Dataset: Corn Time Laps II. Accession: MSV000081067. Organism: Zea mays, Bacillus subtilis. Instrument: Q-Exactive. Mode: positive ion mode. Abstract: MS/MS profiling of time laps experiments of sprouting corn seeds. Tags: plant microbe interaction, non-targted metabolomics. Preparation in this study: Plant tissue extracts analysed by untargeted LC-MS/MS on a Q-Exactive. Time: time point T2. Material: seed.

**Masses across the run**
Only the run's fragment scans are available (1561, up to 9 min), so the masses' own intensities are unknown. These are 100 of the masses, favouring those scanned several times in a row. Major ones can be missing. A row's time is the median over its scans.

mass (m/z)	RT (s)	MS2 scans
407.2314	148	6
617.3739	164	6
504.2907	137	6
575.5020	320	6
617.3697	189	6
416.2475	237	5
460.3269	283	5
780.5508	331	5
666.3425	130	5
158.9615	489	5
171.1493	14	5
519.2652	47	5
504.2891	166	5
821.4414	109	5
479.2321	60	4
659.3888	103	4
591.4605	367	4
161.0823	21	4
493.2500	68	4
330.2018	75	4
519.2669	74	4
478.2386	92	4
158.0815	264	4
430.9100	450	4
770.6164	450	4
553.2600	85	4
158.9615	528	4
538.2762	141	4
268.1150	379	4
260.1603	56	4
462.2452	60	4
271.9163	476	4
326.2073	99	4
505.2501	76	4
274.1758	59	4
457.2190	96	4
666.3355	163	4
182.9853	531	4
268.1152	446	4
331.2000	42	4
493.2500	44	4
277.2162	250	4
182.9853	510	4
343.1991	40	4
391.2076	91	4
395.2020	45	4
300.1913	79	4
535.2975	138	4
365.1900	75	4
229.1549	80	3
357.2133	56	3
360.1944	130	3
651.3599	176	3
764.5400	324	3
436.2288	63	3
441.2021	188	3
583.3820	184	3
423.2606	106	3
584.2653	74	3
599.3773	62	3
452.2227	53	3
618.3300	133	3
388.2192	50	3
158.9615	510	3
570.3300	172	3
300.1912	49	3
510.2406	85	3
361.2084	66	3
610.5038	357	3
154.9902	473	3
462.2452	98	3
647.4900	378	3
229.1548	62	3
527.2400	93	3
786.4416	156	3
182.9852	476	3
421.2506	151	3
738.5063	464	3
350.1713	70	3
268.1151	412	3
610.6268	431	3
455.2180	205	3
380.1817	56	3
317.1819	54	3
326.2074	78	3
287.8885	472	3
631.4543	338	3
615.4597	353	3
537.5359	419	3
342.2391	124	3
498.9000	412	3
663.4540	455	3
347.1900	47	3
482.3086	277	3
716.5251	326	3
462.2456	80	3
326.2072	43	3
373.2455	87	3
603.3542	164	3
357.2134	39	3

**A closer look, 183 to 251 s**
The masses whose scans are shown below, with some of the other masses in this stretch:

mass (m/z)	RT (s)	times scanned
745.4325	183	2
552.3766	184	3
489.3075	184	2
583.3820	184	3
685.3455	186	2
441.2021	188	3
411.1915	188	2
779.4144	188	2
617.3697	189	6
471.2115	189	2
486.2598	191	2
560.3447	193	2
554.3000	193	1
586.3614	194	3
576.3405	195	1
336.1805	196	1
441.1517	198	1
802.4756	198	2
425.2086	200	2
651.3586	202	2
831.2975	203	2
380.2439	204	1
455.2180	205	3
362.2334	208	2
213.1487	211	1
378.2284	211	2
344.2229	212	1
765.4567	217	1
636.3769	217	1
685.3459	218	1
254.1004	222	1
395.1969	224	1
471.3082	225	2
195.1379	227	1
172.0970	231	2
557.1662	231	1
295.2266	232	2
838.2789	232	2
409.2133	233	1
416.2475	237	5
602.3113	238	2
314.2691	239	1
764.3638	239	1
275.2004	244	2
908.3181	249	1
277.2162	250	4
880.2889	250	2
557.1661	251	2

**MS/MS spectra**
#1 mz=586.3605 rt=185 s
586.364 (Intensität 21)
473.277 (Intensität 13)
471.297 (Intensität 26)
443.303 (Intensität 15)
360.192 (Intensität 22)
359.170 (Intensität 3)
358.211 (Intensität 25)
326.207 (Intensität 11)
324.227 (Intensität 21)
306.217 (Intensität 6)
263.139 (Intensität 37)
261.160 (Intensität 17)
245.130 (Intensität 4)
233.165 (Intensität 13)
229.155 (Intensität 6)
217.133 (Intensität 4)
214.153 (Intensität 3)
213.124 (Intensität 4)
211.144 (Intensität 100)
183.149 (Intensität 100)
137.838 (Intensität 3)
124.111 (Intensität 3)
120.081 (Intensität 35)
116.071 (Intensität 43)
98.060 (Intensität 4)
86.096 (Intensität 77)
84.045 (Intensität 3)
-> Likely formula C31H47N5O6 ([M+H]+, ion C31H48N5O6+).
Peaks: 86.096: C5H12N+ | 98.060: C5H8NO+ | 116.071: C5H10NO2+ | 120.081: C8H10N+ | 183.149: C10H19N2O+ | 211.144: C11H19N2O2+ | 213.124: C10H17N2O3+ | 217.133: C13H17N2O+ | 229.155: C11H21N2O3+ | 233.165: C14H21N2O+ | 245.130: C14H17N2O2+ | 261.160: C15H21N2O2+ | 263.139: C14H19N2O3+ | 306.217: C17H28N3O2+ | 324.227: C17H30N3O3+ | 326.207: C16H28N3O4+ | 360.192: C19H26N3O4+ | 471.297: C26H39N4O4+ | 586.364: precursor

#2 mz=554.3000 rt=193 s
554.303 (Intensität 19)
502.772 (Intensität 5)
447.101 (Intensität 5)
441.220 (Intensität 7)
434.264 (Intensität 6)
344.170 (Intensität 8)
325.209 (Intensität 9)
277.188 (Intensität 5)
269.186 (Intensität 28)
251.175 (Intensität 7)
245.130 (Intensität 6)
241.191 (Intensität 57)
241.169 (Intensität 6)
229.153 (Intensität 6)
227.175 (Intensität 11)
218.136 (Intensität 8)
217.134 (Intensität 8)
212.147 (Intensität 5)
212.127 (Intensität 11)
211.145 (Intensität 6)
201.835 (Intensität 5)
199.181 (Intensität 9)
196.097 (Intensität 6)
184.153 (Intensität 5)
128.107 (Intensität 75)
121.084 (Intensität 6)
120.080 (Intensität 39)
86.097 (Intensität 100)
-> Fragments with one fitting formula: 120.080 C8H10N+, 86.097 C5H12N+. Formula: undetermined. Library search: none.

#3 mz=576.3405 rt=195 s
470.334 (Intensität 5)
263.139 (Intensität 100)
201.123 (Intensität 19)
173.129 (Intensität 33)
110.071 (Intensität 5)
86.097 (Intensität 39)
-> Likely formula C29H45N5O7 ([M+H]+, ion C29H46N5O7+). Class: Polypeptides.
Peaks: 86.097: C5H12N+ | 110.071: C5H8N3+ | 173.129: C8H17N2O2+ | 201.123: C9H17N2O3+ | 263.139: C14H19N2O3+

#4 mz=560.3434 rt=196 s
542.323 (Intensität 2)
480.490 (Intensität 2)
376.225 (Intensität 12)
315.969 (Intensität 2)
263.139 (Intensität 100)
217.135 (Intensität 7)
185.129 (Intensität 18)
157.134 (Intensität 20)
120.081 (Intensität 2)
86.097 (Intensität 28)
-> Likely formula C29H45N5O6 ([M+H]+, ion C29H46N5O6+). Class: Polypeptides.
Peaks: 86.097: C5H12N+ | 157.134: C8H17N2O+ | 185.129: C9H17N2O2+ | 217.135: C13H17N2O+ | 263.139: C14H19N2O3+ | 376.225: C20H30N3O4+

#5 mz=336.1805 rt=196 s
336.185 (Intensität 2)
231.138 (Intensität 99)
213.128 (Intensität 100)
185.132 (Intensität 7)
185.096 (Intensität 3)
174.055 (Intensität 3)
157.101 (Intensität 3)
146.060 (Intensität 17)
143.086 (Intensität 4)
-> Composition C18H26NO5+; not identified further.
Peaks: 146.060: C9H8NO+ | 185.132: C14H17+ | 213.128: C15H17O+ | 231.138: C15H19O2+

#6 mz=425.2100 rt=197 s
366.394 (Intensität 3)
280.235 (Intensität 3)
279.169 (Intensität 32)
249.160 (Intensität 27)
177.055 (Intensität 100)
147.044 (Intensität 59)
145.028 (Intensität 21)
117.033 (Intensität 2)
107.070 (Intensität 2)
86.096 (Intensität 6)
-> Likely formula C24H28N2O5 ([M+H]+, ion C24H29N2O5+). Class: Cinnamic acids and derivatives.
Peaks: 86.096: C5H12N+ | 145.028: C9H5O2+ | 147.044: C9H7O2+ | 177.055: C10H9O3+ | 249.160: C14H21N2O2+ | 279.169: C15H23N2O3+
Chance of each structure for C24H28N2O5 [M+H]+: COc1cc(C=CC(=O)NCCCCCNC(=O)C=Cc2ccc(O)cc2)ccc1O (in silico), p=22% | something else, p=78%

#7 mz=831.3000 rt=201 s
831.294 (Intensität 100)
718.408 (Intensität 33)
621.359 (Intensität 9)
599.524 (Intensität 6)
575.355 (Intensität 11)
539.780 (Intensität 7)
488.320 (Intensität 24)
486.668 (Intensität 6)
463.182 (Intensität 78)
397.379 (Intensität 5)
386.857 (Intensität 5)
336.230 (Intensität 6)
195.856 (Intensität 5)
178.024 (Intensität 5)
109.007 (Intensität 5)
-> Best ion formula, uncertain: C41H48N2NaO15+. This ion alone may not settle the call.

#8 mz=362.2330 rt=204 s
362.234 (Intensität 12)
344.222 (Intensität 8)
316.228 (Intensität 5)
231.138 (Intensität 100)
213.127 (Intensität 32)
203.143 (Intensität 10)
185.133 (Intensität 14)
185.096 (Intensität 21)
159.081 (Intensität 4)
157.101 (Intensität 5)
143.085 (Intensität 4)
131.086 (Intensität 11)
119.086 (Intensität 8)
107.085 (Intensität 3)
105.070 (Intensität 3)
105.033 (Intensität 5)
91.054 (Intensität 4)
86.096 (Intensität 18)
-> Composition C21H32NO4+; not identified further.
Peaks: 86.096: C5H12N+ | 105.033: C7H5O+ | 119.086: C9H11+ | 131.086: C10H11+ | 157.101: C12H13+ | 185.096: C13H13O+ | 185.133: C14H17+ | 203.143: C14H19O+ | 213.127: C15H17O+ | 231.138: C15H19O2+ | 316.228: C20H30NO2+ | 344.222: C21H30NO3+ | 362.234: precursor

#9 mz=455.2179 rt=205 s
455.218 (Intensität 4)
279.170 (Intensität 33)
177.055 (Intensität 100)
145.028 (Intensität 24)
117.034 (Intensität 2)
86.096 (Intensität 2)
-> Likely formula C25H30N2O6 ([M+H]+, ion C25H31N2O6+).
Peaks: 145.028: C9H5O2+ | 177.055: C10H9O3+ | 279.170: C15H23N2O3+ | 455.218: precursor
Chance of each structure for C25H30N2O6 [M+H]+: COc1cc(C=CC(=O)NCCCCCNC(=O)C=Cc2ccc(O)c(OC)c2)ccc1O (in silico), p=21% | something else, p=79%

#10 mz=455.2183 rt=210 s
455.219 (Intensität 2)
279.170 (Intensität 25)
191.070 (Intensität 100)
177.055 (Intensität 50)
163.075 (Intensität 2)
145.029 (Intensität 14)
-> Likely formula C25H30N2O6 ([M+H]+, ion C25H31N2O6+).
Peaks: 145.029: C9H5O2+ | 177.055: C10H9O3+ | 191.070: C11H11O3+ | 279.170: C15H23N2O3+ | 455.219: precursor

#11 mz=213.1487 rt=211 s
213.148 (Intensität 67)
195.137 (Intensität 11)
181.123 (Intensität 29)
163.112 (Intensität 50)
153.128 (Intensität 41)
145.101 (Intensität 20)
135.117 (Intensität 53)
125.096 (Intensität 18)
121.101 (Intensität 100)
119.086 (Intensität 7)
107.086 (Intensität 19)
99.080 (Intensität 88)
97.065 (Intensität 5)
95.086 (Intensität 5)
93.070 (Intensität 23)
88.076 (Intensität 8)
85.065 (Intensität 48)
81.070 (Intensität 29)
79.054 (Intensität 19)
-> Composition C12H21O3+; not identified further.
Peaks: 79.054: C6H7+ | 81.070: C6H9+ | 85.065: C5H9O+ | 93.070: C7H9+ | 95.086: C7H11+ | 97.065: C6H9O+ | 99.080: C6H11O+ | 107.086: C8H11+ | 119.086: C9H11+ | 121.101: C9H13+ | 125.096: C8H13O+ | 135.117: C10H15+ | 145.101: C11H13+ | 153.128: C10H17O+ | 163.112: C11H15O+ | 181.123: C11H17O2+ | 195.137: C12H19O2+ | 213.148: precursor

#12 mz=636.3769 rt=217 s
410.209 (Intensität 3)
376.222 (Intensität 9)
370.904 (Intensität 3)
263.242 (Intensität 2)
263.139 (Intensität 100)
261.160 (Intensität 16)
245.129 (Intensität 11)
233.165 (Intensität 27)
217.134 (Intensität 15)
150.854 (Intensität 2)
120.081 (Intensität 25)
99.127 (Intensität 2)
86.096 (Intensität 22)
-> Likely formula C35H49N5O6 ([M+H]+, ion C35H50N5O6+).
Peaks: 86.096: C5H12N+ | 120.081: C8H10N+ | 217.134: C13H17N2O+ | 233.165: C14H21N2O+ | 245.129: C14H17N2O2+ | 261.160: C15H21N2O2+ | 263.139: C14H19N2O3+

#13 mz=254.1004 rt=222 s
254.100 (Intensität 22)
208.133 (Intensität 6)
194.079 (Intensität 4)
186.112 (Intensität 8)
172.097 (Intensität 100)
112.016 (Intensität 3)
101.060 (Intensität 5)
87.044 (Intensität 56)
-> Tentatively 2-[acetyl(2-acetyloxyethyl)amino]ethyl acetate, CC(=O)OCCN(CCOC(C)=O)C(C)=O (C10H17NO5, [M+Na]+).
Peaks: 87.044: C4H7O2+ | 101.060: C5H9O2+ | 172.097: C8H14NO3+ | 186.112: C9H16NO3+ | 194.079: C8H13NNaO3+ | 254.100: precursor
Chance of each structure for C10H17NO5 [M+Na]+: 2-[acetyl(2-acetyloxyethyl)amino]ethyl acetate, CC(=O)OCCN(CCOC(C)=O)C(C)=O, p=65% | something else, p=35%

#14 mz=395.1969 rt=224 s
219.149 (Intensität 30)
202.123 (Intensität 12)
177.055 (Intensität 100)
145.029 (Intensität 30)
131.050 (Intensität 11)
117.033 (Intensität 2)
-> Likely formula C23H26N2O4 ([M+H]+, ion C23H27N2O4+).
Peaks: 131.050: C9H7O+ | 145.029: C9H5O2+ | 177.055: C10H9O3+ | 202.123: C13H16NO+ | 219.149: C13H19N2O+
Chance of each structure for C23H26N2O4 [M+H]+: COc1cc(C=CC(=O)N(CCCCN)C(=O)C=Cc2ccccc2)ccc1O (in silico), p=9% | COc1cc(C=CC(O)=NCCCCNC(=O)C=Cc2ccccc2)ccc1O (in silico), p=5% | something else, p=86%

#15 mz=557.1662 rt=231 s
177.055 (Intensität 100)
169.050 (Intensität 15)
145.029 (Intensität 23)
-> Composition C28H29O12+; not identified further. Class: Cinnamic acids and derivatives.
Peaks: 145.029: C9H5O2+ | 169.050: C8H9O4+ | 177.055: C10H9O3+

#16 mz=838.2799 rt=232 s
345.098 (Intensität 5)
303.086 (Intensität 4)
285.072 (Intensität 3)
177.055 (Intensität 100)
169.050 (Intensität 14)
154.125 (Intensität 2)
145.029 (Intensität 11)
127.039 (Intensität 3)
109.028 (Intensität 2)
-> [M+NH4]+ of C38H44O20: Smiglaside C (Not validated), COc1cc(C=CC(=O)OCC2OC(CO)(OC3OC(COC(C)=O)C(OC(C)=O)C(O)C3OC(C)=O)C(OC(=O)C=Cc3ccc(O)c(OC)c3)C2O)ccc1O, or an isomer much like it. Class: Carboxylic acids and derivatives.
Peaks: 145.029: C9H5O2+ | 169.050: C8H9O4+ | 177.055: C10H9O3+ | 303.086: C16H15O6+ | 345.098: C18H17O7+
Chance of each structure for C38H44O20 [M+NH4]+: Smiglaside C (Not validated), COc1cc(C=CC(=O)OCC2OC(CO)(OC3OC(COC(C)=O)C(OC(C)=O)C(O)C3OC(C)=O)C(OC(=O)C=Cc3ccc(O)c(OC)c3)C2O)ccc1O, p=35% | COc1cc(C=CC(=O)OCC2OC(COC(C)=O)(OC3OC(COC(C)=O)C(O)C(O)C3O)C(OC(=O)C=Cc3ccc(O)c(OC)c3)C2OC(C)=O)ccc1O, p=3% | something else, p=62%

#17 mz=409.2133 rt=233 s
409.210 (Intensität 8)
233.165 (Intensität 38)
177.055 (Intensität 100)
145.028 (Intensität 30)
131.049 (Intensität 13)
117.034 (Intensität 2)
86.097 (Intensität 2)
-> Likely formula C24H28N2O4 ([M+H]+, ion C24H29N2O4+).
Peaks: 131.049: C9H7O+ | 145.028: C9H5O2+ | 177.055: C10H9O3+ | 233.165: C14H21N2O+ | 409.210: precursor
Chance of each structure for C24H28N2O4 [M+H]+: COc1cc(C=CC(=O)NCCCCCNC(=O)C=Cc2ccccc2)ccc1O (in silico), p=17% | COc1cc(C=CC(=O)N(CCCCCN)C(=O)C=Cc2ccccc2)ccc1O (in silico), p=4% | something else, p=79%

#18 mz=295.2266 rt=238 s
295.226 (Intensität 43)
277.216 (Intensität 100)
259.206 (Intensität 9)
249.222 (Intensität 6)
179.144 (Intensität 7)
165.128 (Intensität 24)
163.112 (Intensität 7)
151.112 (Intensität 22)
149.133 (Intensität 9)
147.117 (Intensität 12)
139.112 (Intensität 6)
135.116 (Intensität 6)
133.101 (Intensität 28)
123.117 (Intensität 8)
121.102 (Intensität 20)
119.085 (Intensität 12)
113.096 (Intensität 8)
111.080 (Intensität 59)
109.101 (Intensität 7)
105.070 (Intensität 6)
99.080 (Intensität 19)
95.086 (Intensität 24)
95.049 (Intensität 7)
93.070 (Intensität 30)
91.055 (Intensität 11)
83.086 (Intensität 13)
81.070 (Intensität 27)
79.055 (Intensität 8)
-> Composition C18H31O3+; not identified further. May be an in-source fragment.
Peaks: 79.055: C6H7+ | 81.070: C6H9+ | 83.086: C6H11+ | 91.055: C7H7+ | 93.070: C7H9+ | 95.049: C6H7O+ | 95.086: C7H11+ | 99.080: C6H11O+ | 105.070: C8H9+ | 109.101: C8H13+ | 111.080: C7H11O+ | 113.096: C7H13O+ | 119.085: C9H11+ | 121.102: C9H13+ | 123.117: C9H15+ | 133.101: C10H13+ | 135.116: C10H15+ | 139.112: C9H15O+ | 147.117: C11H15+ | 149.133: C11H17+ | 151.112: C10H15O+ | 163.112: C11H15O+ | 165.128: C11H17O+ | 179.144: C12H19O+ | 249.222: C17H29O+ | 259.206: C18H27O+ | 277.216: C18H29O2+ | 295.226: precursor

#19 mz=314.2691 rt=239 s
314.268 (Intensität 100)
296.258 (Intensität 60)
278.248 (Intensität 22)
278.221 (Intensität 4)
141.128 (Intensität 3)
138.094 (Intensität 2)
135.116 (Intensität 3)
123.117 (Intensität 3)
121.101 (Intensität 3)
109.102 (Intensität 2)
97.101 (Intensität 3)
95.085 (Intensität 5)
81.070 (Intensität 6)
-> Composition C18H36NO3+; not identified further.
Peaks: 81.070: C6H9+ | 95.085: C7H11+ | 97.101: C7H13+ | 109.102: C8H13+ | 121.101: C9H13+ | 123.117: C9H15+ | 135.116: C10H15+ | 141.128: C9H17O+ | 278.248: C18H32NO+ | 296.258: C18H34NO2+ | 314.268: precursor

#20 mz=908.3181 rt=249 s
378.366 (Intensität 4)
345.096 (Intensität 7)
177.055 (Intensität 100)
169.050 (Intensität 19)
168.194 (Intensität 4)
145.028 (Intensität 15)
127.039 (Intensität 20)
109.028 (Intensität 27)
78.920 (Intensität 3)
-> Likely formula C42H50O21 ([M+NH4]+, ion C42H54NO21+). Class: Carboxylic acids and derivatives.
Peaks: 109.028: C6H5O2+ | 127.039: C6H7O3+ | 145.028: C9H5O2+ | 169.050: C8H9O4+ | 177.055: C10H9O3+ | 345.096: C18H17O7+

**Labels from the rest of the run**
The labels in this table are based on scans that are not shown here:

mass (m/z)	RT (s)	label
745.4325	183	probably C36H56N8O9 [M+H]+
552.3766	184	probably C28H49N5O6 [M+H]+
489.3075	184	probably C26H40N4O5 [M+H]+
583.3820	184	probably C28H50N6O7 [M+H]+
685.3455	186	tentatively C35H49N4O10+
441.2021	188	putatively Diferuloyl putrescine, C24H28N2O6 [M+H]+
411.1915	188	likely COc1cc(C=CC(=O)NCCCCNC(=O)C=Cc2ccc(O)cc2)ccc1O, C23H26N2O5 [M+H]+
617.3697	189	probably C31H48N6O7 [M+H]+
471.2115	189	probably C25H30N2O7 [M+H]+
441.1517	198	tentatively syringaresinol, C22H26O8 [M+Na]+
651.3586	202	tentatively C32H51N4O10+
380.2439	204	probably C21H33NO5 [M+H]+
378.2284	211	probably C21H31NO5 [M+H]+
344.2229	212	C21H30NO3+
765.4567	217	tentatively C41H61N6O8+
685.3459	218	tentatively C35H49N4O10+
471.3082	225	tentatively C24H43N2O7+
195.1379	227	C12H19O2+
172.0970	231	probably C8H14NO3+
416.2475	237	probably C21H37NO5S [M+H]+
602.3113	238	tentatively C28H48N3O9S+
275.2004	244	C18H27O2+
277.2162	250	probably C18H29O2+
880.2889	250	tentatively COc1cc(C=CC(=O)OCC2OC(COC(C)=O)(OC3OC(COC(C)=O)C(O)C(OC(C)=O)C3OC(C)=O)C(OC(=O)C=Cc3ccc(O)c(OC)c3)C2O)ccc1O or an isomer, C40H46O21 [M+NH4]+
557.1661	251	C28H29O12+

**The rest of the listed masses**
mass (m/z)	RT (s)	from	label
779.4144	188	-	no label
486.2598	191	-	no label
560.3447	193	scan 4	probably C29H45N5O6 [M+H]+
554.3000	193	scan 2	no label
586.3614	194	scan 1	probably C31H47N5O6 [M+H]+
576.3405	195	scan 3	probably C29H45N5O7 [M+H]+
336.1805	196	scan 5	C18H26NO5+
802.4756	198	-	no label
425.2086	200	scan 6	probably C24H28N2O5 [M+H]+
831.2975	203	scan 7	tentatively C41H48N2NaO15+
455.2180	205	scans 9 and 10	probably C25H30N2O6 [M+H]+
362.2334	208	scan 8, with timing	probably [M+H-H2O]+ of the molecule that gives 380.2439 (C21H33NO5)
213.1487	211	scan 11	C12H21O3+
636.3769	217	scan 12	probably C35H49N5O6 [M+H]+
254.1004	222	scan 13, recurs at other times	tentatively 2-[acetyl(2-acetyloxyethyl)amino]ethyl acetate, C10H17NO5 [M+Na]+, usually a lab contaminant (perhaps background, or a peak's tail)
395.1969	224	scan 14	probably C23H26N2O4 [M+H]+
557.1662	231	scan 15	C28H29O12+
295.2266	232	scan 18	C18H31O3+
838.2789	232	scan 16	Smiglaside C (Not validated) or an isomer, C38H44O20 [M+NH4]+
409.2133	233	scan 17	probably C24H28N2O4 [M+H]+
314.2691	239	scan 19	C18H36NO3+
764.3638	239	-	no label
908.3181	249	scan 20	probably C42H50O21 [M+NH4]+

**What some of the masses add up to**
- At 204 s, 2 masses probably come from one molecule, C21H33NO5: 380.2439 [M+H]+ and 362.2334 [M+H-H2O]+.